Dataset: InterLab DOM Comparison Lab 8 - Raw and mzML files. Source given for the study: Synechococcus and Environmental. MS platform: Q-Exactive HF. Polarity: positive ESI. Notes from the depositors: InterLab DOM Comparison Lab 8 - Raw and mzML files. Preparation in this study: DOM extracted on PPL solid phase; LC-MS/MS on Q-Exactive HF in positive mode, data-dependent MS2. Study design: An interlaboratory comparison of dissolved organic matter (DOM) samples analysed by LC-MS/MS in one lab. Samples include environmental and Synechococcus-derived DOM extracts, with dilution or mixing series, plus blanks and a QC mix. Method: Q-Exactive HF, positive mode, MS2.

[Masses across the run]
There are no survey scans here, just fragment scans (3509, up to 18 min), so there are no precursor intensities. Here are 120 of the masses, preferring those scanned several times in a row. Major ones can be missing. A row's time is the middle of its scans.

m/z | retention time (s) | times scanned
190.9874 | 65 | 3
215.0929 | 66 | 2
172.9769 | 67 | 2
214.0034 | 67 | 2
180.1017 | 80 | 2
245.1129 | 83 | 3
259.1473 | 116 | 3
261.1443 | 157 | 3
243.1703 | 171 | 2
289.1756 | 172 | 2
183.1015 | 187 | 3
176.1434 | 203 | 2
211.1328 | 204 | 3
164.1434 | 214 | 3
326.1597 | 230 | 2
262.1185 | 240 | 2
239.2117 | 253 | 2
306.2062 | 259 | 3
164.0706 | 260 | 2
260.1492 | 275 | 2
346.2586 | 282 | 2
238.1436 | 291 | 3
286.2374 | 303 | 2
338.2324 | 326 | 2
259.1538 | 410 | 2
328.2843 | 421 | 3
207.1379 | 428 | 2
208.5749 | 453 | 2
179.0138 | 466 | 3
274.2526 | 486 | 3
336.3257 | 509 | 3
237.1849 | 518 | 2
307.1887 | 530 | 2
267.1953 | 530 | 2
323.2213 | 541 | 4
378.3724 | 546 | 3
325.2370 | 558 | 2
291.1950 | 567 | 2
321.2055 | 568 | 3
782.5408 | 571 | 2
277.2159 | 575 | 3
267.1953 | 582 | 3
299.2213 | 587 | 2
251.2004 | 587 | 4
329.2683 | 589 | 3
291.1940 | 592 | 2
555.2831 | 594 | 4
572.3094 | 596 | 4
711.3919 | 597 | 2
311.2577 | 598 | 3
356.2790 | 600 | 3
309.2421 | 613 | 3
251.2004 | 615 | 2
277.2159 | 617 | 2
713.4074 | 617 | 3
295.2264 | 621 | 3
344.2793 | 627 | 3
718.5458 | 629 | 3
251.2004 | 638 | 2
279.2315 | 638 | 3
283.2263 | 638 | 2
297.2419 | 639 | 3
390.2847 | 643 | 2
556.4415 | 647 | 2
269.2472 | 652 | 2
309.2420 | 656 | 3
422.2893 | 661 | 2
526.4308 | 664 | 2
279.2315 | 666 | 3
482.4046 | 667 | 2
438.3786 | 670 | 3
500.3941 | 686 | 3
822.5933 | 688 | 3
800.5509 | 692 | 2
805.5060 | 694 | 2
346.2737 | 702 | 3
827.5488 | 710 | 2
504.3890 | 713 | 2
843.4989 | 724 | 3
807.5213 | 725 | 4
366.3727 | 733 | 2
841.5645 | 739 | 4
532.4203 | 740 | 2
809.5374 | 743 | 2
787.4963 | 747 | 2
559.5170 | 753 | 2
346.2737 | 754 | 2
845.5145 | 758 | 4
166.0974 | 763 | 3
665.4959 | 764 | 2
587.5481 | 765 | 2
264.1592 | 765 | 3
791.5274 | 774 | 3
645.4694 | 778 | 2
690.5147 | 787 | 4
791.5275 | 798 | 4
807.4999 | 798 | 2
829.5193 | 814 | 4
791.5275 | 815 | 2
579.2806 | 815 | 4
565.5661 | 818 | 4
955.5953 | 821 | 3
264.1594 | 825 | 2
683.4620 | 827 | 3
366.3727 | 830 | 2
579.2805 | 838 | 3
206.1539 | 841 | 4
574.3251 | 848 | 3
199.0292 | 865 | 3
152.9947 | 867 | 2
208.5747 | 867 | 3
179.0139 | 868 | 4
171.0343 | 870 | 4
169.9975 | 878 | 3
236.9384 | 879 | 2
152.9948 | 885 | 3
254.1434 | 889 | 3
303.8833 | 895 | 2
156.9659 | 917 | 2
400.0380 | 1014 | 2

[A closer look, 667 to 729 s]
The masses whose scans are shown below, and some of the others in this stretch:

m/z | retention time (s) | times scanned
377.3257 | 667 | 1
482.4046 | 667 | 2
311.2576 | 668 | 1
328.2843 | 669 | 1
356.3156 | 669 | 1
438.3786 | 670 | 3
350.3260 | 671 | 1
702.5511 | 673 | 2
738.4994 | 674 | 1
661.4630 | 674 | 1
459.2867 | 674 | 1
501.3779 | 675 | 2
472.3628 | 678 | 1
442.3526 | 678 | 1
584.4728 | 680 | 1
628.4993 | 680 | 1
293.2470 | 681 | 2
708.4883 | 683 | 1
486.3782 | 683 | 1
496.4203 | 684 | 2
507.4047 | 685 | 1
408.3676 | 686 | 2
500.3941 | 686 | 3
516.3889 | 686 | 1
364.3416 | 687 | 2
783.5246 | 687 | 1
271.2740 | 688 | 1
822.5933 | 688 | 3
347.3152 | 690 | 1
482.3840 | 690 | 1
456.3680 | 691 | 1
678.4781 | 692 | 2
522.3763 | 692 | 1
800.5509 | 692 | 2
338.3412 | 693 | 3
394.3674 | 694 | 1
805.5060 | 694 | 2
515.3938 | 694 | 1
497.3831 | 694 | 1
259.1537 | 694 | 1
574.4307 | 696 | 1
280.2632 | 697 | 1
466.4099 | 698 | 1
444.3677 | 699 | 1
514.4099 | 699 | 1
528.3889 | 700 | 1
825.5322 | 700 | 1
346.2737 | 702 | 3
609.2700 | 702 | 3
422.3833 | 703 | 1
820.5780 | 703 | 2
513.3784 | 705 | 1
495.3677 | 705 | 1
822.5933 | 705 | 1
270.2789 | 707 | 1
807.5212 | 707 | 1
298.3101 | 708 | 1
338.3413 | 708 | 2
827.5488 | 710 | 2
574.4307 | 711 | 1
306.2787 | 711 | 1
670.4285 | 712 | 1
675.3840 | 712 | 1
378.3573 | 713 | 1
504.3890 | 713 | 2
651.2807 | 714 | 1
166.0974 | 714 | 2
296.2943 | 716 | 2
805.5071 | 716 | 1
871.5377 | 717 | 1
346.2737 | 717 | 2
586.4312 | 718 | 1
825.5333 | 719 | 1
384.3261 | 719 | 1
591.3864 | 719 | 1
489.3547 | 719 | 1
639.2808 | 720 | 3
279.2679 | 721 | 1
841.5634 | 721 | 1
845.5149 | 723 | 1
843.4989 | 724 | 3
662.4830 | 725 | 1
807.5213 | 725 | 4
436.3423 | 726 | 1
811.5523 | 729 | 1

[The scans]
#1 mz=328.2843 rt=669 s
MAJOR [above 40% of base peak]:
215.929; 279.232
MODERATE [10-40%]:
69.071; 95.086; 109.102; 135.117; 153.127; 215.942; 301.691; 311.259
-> A weak lead: FA 18:2;O methyl ester, C19H34O3, [M+NH4]+. (p = 0.70).
Peaks:
311.259: C19H35O3+
279.232: C18H31O2+
153.127: C10H17O+
135.117: C10H15+
109.102: C8H13+
95.086: C7H11+
69.071: C5H9+

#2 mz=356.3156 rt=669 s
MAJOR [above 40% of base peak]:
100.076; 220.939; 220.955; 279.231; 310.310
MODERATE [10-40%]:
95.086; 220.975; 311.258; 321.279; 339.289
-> Ion C21H42NO3+, likely [M+H]+ of C21H41NO3; structure open.

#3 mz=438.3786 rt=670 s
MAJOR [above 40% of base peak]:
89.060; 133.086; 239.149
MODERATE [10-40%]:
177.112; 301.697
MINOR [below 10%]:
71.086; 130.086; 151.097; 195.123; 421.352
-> Ion C23H52NO6+, likely [M+NH4]+ of C23H48O6; structure open. (p = 0.94). Likely class: Organooxygen compounds.
Possible structures for C23H48O6 [M+NH4]+ (probability):
2-[2-[2-[2-(2-tridecoxyethoxy)ethoxy]ethoxy]ethoxy]ethanol, CCCCCCCCCCCCCOCCOCCOCCOCCOCCO: 0.22
CCCCCCCCCCCC(C)OCCOCCOCCOCCOCCO (in silico): 0.05
none of these: 0.73
Peaks:
421.352: C23H49O6+
239.149: C10H23O6+
195.123: C8H19O5+
151.097: C6H15O4+

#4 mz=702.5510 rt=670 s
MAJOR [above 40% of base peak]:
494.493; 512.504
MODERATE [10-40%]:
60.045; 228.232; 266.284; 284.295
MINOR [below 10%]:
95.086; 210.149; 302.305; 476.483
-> Ion C39H76NO9+, likely [M+H]+ of C39H75NO9; structure open. (p = 0.85).
Peaks:
512.504: C32H66NO3+
494.493: C32H64NO2+
476.483: C32H62NO+
302.305: C18H40NO2+
284.295: C18H38NO+
266.284: C18H36N+
228.232: C14H30NO+
210.149: C12H20NO2+
95.086: C7H11+
60.045: C2H6NO+

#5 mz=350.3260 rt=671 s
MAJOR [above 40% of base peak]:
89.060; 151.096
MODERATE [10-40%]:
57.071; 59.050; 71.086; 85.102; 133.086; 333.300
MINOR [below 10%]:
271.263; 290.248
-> [M+NH4]+ of C19H40O4; a weak lead is 2-[2-(2-tridecoxyethoxy)ethoxy]ethanol, CCCCCCCCCCCCCOCCOCCOCCO or something close to it. (p = 0.55). Likely class: Organooxygen compounds.
Peaks:
333.300: C19H41O4+
271.263: C17H35O2+
151.096: C6H15O4+
85.102: C6H13+
71.086: C5H11+
59.050: C3H7O+
57.071: C4H9+

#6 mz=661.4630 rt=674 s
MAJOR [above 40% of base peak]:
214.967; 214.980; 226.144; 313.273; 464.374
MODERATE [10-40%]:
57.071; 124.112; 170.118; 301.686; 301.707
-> By mass alone: 170.118 C9H16NO2+, 124.112 C8H14N+.

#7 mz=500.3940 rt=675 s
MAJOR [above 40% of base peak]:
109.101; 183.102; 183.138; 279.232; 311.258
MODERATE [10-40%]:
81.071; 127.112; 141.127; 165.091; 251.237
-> Ion C28H54NO6+, likely [M+NH4]+ of C28H50O6; structure open. (p = 0.88).
Peaks:
311.258: C19H35O3+
279.232: C18H31O2+
251.237: C17H31O+
183.138: C11H19O2+
183.102: C10H15O3+
165.091: C10H13O2+
141.127: C9H17O+
127.112: C8H15O+
109.101: C8H13+
81.071: C6H9+

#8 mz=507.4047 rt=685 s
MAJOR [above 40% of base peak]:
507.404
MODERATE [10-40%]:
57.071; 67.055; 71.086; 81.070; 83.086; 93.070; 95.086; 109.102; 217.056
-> Ion formula probably C31H55O5+.
Peaks:
507.404: C31H55O5+ (precursor)
109.102: C8H13+
95.086: C7H11+
93.070: C7H9+
83.086: C6H11+
81.070: C6H9+
71.086: C5H11+
67.055: C5H7+
57.071: C4H9+

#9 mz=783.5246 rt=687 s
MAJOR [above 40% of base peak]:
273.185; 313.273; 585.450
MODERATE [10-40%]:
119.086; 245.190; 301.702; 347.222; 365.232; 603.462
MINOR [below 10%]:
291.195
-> Mass differences fit C6H12O6 to 603.462. By mass alone: 119.086 C9H11+.

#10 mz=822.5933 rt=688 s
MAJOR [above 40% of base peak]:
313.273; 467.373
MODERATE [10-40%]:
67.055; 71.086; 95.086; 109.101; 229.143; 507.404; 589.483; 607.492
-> Ion C43H84NO13+, likely [M+NH4]+ of C43H80O13; structure open.

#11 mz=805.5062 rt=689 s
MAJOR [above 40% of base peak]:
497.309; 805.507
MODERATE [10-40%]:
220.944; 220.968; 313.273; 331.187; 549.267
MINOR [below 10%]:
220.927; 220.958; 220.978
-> Unassigned.

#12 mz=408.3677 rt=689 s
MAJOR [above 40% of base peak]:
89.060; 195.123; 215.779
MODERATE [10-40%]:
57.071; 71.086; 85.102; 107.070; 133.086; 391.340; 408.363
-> Ion C22H50NO5+, likely [M+NH4]+ of C22H46O5; structure open. (p = 0.83). Likely class: Organooxygen compounds.
Possible structures for C22H46O5 [M+NH4]+ (probability):
2-[2-[2-(2-tetradecoxyethoxy)ethoxy]ethoxy]ethanol, CCCCCCCCCCCCCCOCCOCCOCCOCCO: 0.23
CCCCCCCCCCCCC(C)OCCOCCOCCOCCO (in silico): 0.03
none of these: 0.74
Peaks:
195.123: C8H19O5+
107.070: C4H11O3+
85.102: C6H13+
71.086: C5H11+
57.071: C4H9+

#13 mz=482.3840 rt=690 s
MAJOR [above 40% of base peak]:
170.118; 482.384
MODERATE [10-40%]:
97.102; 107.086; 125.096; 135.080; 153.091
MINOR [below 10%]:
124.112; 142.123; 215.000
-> Ion formula probably C28H52NO5+. Another ion of the same compound would help confirm this. (p = 0.67).
Peaks:
482.384: C28H52NO5+ (precursor)
170.118: C9H16NO2+
153.091: C9H13O2+
142.123: C8H16NO+
135.080: C9H11O+
125.096: C8H13O+
124.112: C8H14N+
107.086: C8H11+
97.102: C7H13+

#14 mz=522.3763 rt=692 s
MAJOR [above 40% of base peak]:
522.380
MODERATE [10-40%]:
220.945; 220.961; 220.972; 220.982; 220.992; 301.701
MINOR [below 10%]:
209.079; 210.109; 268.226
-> Ion formula C28H53NNaO6+; adduct and structure open. Another ion of the same compound would help confirm this.

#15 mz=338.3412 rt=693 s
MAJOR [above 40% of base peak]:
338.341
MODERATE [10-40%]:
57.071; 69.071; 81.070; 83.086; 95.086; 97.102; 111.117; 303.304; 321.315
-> Ion C22H44NO+, likely [M+H]+ of C22H43NO; structure open. (p = 0.95). Likely class: Fatty Acyls.
Peaks:
338.341: C22H44NO+ (precursor)
321.315: C22H41O+
303.304: C22H39+
111.117: C8H15+
97.102: C7H13+
95.086: C7H11+
83.086: C6H11+
81.070: C6H9+
69.071: C5H9+
57.071: C4H9+

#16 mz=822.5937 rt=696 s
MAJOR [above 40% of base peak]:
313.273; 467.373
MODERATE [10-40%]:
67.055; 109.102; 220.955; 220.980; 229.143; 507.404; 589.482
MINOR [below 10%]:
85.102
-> Ion C43H84NO13+, likely [M+NH4]+ of C43H80O13; structure open. (p = 0.75).
Peaks:
467.373: C28H51O5+
313.273: C19H37O3+
229.143: C12H21O4+
220.980: C5H3NO9+•
109.102: C8H13+
85.102: C6H13+
67.055: C5H7+

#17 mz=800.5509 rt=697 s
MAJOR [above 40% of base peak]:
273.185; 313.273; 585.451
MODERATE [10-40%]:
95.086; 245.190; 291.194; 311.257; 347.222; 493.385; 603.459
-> By mass alone: 95.086 C7H11+.

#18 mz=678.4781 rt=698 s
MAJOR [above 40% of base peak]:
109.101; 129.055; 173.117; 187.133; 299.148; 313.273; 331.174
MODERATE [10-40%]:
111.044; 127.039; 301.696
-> By mass alone: 173.117 C9H17O3+, 129.055 C6H9O3+, 127.039 C6H7O3+, 111.044 C6H7O2+, 109.101 C8H13+.

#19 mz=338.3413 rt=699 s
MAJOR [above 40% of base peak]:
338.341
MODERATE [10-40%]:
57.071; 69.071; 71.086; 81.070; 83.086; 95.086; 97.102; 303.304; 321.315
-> Ion C22H44NO+, likely [M+H]+ of C22H43NO; structure open. (p = 0.96). Likely class: Fatty Acyls.
Peaks:
338.341: C22H44NO+ (precursor)
321.315: C22H41O+
303.304: C22H39+
97.102: C7H13+
95.086: C7H11+
83.086: C6H11+
81.070: C6H9+
71.086: C5H11+
69.071: C5H9+
57.071: C4H9+

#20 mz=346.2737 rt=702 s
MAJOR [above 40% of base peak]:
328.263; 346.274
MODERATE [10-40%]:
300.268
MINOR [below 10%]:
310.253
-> Ion formula C22H36NO2+; adduct and structure open.

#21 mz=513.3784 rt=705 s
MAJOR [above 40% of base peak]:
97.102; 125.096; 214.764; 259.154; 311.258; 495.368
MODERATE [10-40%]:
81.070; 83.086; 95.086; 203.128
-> Ion C29H53O7+, likely [M+H]+ of C29H52O7; structure open. (p = 0.90). Likely class: Glycerolipids.
Peaks:
495.368: C29H51O6+
311.258: C19H35O3+
259.154: C13H23O5+
203.128: C10H19O4+
125.096: C8H13O+
97.102: C7H13+
95.086: C7H11+
83.086: C6H11+
81.070: C6H9+

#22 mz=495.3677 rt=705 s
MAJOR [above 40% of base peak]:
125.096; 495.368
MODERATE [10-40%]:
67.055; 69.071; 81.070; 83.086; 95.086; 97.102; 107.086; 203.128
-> Comes out with scan 21, and the two masses fit one molecule, C29H52O7, as [M+H]+ there and [M+H-H2O]+ here. The ion is then C29H51O6+.
Peaks:
495.368: C29H51O6+ (precursor)
203.128: C10H19O4+
125.096: C8H13O+
107.086: C8H11+
97.102: C7H13+
95.086: C7H11+
83.086: C6H11+
81.070: C6H9+
69.071: C5H9+
67.055: C5H7+

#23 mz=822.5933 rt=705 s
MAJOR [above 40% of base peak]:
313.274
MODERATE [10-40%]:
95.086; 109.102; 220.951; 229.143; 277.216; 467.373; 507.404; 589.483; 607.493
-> Ion C43H84NO13+, likely [M+NH4]+ of C43H80O13; structure open. (p = 0.75).
Peaks:
467.373: C28H51O5+
313.274: C19H37O3+
277.216: C18H29O2+
229.143: C12H21O4+
109.102: C8H13+
95.086: C7H11+

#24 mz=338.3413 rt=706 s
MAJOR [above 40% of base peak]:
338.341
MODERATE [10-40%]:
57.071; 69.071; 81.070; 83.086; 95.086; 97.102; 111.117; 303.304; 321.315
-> Ion C22H44NO+, likely [M+H]+ of C22H43NO; structure open. (p = 0.96).
Peaks:
338.341: C22H44NO+ (precursor)
321.315: C22H41O+
303.304: C22H39+
111.117: C8H15+
97.102: C7H13+
95.086: C7H11+
83.086: C6H11+
81.070: C6H9+
69.071: C5H9+
57.071: C4H9+

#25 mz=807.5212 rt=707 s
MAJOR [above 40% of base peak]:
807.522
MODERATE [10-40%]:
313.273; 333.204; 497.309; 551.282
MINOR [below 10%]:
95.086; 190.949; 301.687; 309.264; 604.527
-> Ion formula probably C43H76NaO12+. (p = 0.69).
Peaks:
807.522: C43H76NaO12+ (precursor)
497.309: C25H46NaO8+
333.204: C18H30NaO4+
95.086: C7H11+

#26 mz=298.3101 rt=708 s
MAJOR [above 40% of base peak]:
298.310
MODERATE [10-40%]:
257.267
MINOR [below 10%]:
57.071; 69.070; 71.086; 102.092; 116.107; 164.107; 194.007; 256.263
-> Ion C19H40NO+, likely [M+H]+ of C19H39NO; structure open.

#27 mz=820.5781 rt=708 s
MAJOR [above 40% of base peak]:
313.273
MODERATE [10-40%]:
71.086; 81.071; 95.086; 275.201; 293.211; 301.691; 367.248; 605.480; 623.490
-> By mass alone: 95.086 C7H11+, 81.071 C6H9+.

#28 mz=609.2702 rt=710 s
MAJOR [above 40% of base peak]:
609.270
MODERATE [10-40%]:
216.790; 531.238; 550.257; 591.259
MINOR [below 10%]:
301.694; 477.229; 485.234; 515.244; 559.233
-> Ion C35H37N4O6+, likely [M+H]+ of C35H36N4O6; structure open. (p = 0.80).
Peaks:
609.270: C35H37N4O6+ (precursor)
550.257: C33H34N4O4+•
531.238: C30H33N3O6+•
477.229: C30H29N4O2+

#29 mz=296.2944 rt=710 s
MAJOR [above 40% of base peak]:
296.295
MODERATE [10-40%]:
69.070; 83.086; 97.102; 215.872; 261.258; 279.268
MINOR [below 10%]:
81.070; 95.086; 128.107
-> Ion formula C19H38NO+; adduct and structure open. (p = 0.99).
Peaks:
296.295: C19H38NO+ (precursor)
261.258: C19H33+
128.107: C7H14NO+
97.102: C7H13+
95.086: C7H11+
83.086: C6H11+
81.070: C6H9+
69.070: C5H9+

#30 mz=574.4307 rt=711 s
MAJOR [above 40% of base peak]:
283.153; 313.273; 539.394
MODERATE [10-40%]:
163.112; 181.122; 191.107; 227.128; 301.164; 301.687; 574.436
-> Ion formula probably C31H60NO8+.
Peaks:
574.436: C31H60NO8+ (precursor)
539.394: C31H55O7+
301.164: C15H25O6+
227.128: C12H19O4+
191.107: C12H15O2+
181.122: C11H17O2+
163.112: C11H15O+

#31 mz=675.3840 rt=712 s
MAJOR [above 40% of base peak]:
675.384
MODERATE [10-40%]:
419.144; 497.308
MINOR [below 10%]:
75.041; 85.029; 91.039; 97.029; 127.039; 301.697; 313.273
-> By mass alone: 127.039 C6H7O3+, 97.029 C5H5O2+, 91.039 C3H7O3+, 85.029 C4H5O2+.

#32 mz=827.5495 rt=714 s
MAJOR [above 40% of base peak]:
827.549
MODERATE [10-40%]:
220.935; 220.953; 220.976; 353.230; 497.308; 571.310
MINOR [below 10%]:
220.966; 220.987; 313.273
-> Ion formula probably C43H80NaO13+. Another ion of the same compound would help confirm this. (p = 0.64).
Peaks:
827.549: C43H80NaO13+ (precursor)
571.310: C27H48NaO11+
497.308: C25H46NaO8+
353.230: C18H34NaO5+

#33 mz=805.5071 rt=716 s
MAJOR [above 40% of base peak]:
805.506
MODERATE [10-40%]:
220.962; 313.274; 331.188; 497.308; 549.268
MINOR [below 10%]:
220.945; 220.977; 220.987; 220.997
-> Not annotated.

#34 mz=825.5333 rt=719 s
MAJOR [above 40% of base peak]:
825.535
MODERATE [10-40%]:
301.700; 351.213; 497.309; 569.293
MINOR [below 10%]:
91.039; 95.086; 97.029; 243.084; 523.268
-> By mass alone: 97.029 C5H5O2+, 95.086 C7H11+, 91.039 C3H7O3+.

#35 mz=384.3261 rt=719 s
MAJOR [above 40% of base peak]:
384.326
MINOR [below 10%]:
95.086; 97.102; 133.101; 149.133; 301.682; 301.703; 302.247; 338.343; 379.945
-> By mass alone: 149.133 C11H17+, 133.101 C10H13+, 97.102 C7H13+, 95.086 C7H11+.

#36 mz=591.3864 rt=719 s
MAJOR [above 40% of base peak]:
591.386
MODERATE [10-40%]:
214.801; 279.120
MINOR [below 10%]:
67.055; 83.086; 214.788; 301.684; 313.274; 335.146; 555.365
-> Ion formula probably C32H56NaO8+.

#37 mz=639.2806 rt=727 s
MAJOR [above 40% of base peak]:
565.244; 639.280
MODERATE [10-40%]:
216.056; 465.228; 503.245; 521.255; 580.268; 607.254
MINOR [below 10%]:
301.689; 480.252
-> Ion formula probably C36H39N4O7+. (p = 0.61).
Peaks:
639.280: C36H39N4O7+ (precursor)
580.268: C34H36N4O5+•
565.244: C33H33N4O5+
465.228: C28H33O6+

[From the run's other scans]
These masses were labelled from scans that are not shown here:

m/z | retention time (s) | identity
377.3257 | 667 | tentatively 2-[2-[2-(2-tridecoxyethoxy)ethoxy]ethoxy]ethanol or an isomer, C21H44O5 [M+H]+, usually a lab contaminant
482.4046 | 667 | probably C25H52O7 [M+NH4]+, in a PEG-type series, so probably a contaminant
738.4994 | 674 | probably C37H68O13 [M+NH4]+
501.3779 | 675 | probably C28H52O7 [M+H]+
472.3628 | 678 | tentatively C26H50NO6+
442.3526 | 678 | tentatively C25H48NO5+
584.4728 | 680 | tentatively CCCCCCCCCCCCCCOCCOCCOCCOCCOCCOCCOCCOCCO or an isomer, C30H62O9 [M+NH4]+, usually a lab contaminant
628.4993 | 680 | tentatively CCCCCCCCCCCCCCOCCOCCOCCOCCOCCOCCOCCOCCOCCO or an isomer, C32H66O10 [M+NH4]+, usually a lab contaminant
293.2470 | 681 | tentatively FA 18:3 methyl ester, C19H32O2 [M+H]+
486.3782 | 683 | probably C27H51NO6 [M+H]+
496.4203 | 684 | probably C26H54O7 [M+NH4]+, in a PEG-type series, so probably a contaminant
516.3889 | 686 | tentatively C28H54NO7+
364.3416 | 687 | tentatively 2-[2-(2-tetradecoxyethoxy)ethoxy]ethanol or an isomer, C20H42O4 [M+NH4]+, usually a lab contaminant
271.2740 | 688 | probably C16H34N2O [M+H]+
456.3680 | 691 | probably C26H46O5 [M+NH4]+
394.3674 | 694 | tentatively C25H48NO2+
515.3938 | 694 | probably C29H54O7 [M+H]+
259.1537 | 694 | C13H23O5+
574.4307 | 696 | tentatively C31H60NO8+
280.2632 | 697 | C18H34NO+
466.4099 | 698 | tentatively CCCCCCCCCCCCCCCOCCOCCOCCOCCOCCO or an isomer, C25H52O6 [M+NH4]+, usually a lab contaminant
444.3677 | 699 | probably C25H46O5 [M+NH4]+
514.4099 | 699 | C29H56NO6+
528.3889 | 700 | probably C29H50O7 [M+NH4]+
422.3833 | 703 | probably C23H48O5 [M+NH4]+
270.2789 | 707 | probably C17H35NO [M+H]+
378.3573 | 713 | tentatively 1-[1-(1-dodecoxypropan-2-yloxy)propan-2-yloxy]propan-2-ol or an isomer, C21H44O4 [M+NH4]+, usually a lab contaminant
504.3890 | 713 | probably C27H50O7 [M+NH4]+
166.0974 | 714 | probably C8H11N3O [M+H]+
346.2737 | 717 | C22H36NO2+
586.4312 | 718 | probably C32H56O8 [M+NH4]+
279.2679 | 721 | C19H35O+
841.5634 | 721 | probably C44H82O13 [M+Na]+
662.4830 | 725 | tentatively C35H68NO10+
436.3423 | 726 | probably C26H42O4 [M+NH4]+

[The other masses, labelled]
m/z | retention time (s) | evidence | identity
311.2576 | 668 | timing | probably [M+H]+ of the molecule that gives 328.2843 (tentatively FA 18:2;O methyl ester)
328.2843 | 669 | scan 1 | tentatively FA 18:2;O methyl ester, C19H34O3 [M+NH4]+
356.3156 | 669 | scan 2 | probably C21H41NO3 [M+H]+
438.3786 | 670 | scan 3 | probably C23H48O6 [M+NH4]+, in a PEG-type series, so probably a contaminant
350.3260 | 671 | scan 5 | tentatively 2-[2-(2-tridecoxyethoxy)ethoxy]ethanol or an isomer, C19H40O4 [M+NH4]+, usually a lab contaminant
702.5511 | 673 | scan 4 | probably C39H75NO9 [M+H]+
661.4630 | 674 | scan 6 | unassigned
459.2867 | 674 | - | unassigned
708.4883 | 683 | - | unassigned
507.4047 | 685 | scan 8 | tentatively C31H55O5+
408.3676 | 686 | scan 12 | probably C22H46O5 [M+NH4]+, in a PEG-type series, so probably a contaminant
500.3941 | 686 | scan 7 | probably C28H50O6 [M+NH4]+
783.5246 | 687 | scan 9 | unassigned
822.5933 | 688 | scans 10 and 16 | probably C43H80O13 [M+NH4]+
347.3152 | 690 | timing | probably [M+H]+ of the molecule that gives 364.3416 (tentatively 2-[2-(2-tetradecoxyethoxy)ethoxy]ethanol or an isomer), usually a lab contaminant
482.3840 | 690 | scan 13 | tentatively C28H52NO5+
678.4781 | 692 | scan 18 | unassigned
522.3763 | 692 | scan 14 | probably C28H53NNaO6+
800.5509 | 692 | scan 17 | unassigned
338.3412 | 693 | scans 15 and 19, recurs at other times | probably C22H43NO [M+H]+ (perhaps background, or a peak's tail)
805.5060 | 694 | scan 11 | unassigned
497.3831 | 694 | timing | probably [M+H-H2O]+ of the molecule that gives 515.3938 (C29H54O7)
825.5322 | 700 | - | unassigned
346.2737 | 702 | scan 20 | probably C22H36NO2+
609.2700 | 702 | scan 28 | probably C35H36N4O6 [M+H]+
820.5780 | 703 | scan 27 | unassigned
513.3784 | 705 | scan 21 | probably C29H52O7 [M+H]+
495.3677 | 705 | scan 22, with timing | probably [M+H-H2O]+ of the molecule that gives 513.3784 (C29H52O7)
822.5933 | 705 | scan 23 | probably C43H80O13 [M+NH4]+
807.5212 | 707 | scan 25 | tentatively C43H76NaO12+
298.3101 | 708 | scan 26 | probably C19H39NO [M+H]+
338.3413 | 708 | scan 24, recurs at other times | probably C22H43NO [M+H]+ (perhaps background, or a peak's tail)
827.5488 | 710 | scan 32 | tentatively C43H80NaO13+
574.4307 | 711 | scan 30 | tentatively C31H60NO8+
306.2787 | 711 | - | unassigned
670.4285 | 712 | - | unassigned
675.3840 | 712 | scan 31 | unassigned
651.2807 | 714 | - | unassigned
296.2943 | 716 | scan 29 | C19H38NO+
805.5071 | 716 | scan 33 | unassigned
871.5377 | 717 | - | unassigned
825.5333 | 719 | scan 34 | unassigned
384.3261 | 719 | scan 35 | unassigned
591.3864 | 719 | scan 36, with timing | probably [M+Na]+ of the molecule that gives 586.4312 (C32H56O8)
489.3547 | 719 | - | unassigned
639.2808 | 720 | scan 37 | tentatively C36H39N4O7+
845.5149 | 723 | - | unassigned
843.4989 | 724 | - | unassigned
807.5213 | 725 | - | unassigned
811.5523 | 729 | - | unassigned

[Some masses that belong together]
- At 669 s, 2 masses probably come from one molecule, tentatively FA 18:2;O methyl ester (C19H34O3): 328.2843 [M+NH4]+ and 311.2576 [M+H]+.
- At 687 s, 2 masses probably come from one molecule, tentatively 2-[2-(2-tetradecoxyethoxy)ethoxy]ethanol or an isomer (C20H42O4), usually a lab contaminant: 364.3416 [M+NH4]+ and 347.3152 [M+H]+.
- At 694 s, 2 masses probably come from one molecule, C29H54O7: 515.3938 [M+H]+ and 497.3831 [M+H-H2O]+.
- At 705 s, 2 masses probably come from one molecule, C29H52O7: 513.3784 [M+H]+ and 495.3677 [M+H-H2O]+.
- At 718 s, 2 masses probably come from one molecule, C32H56O8: 586.4312 [M+NH4]+ and 591.3864 [M+Na]+.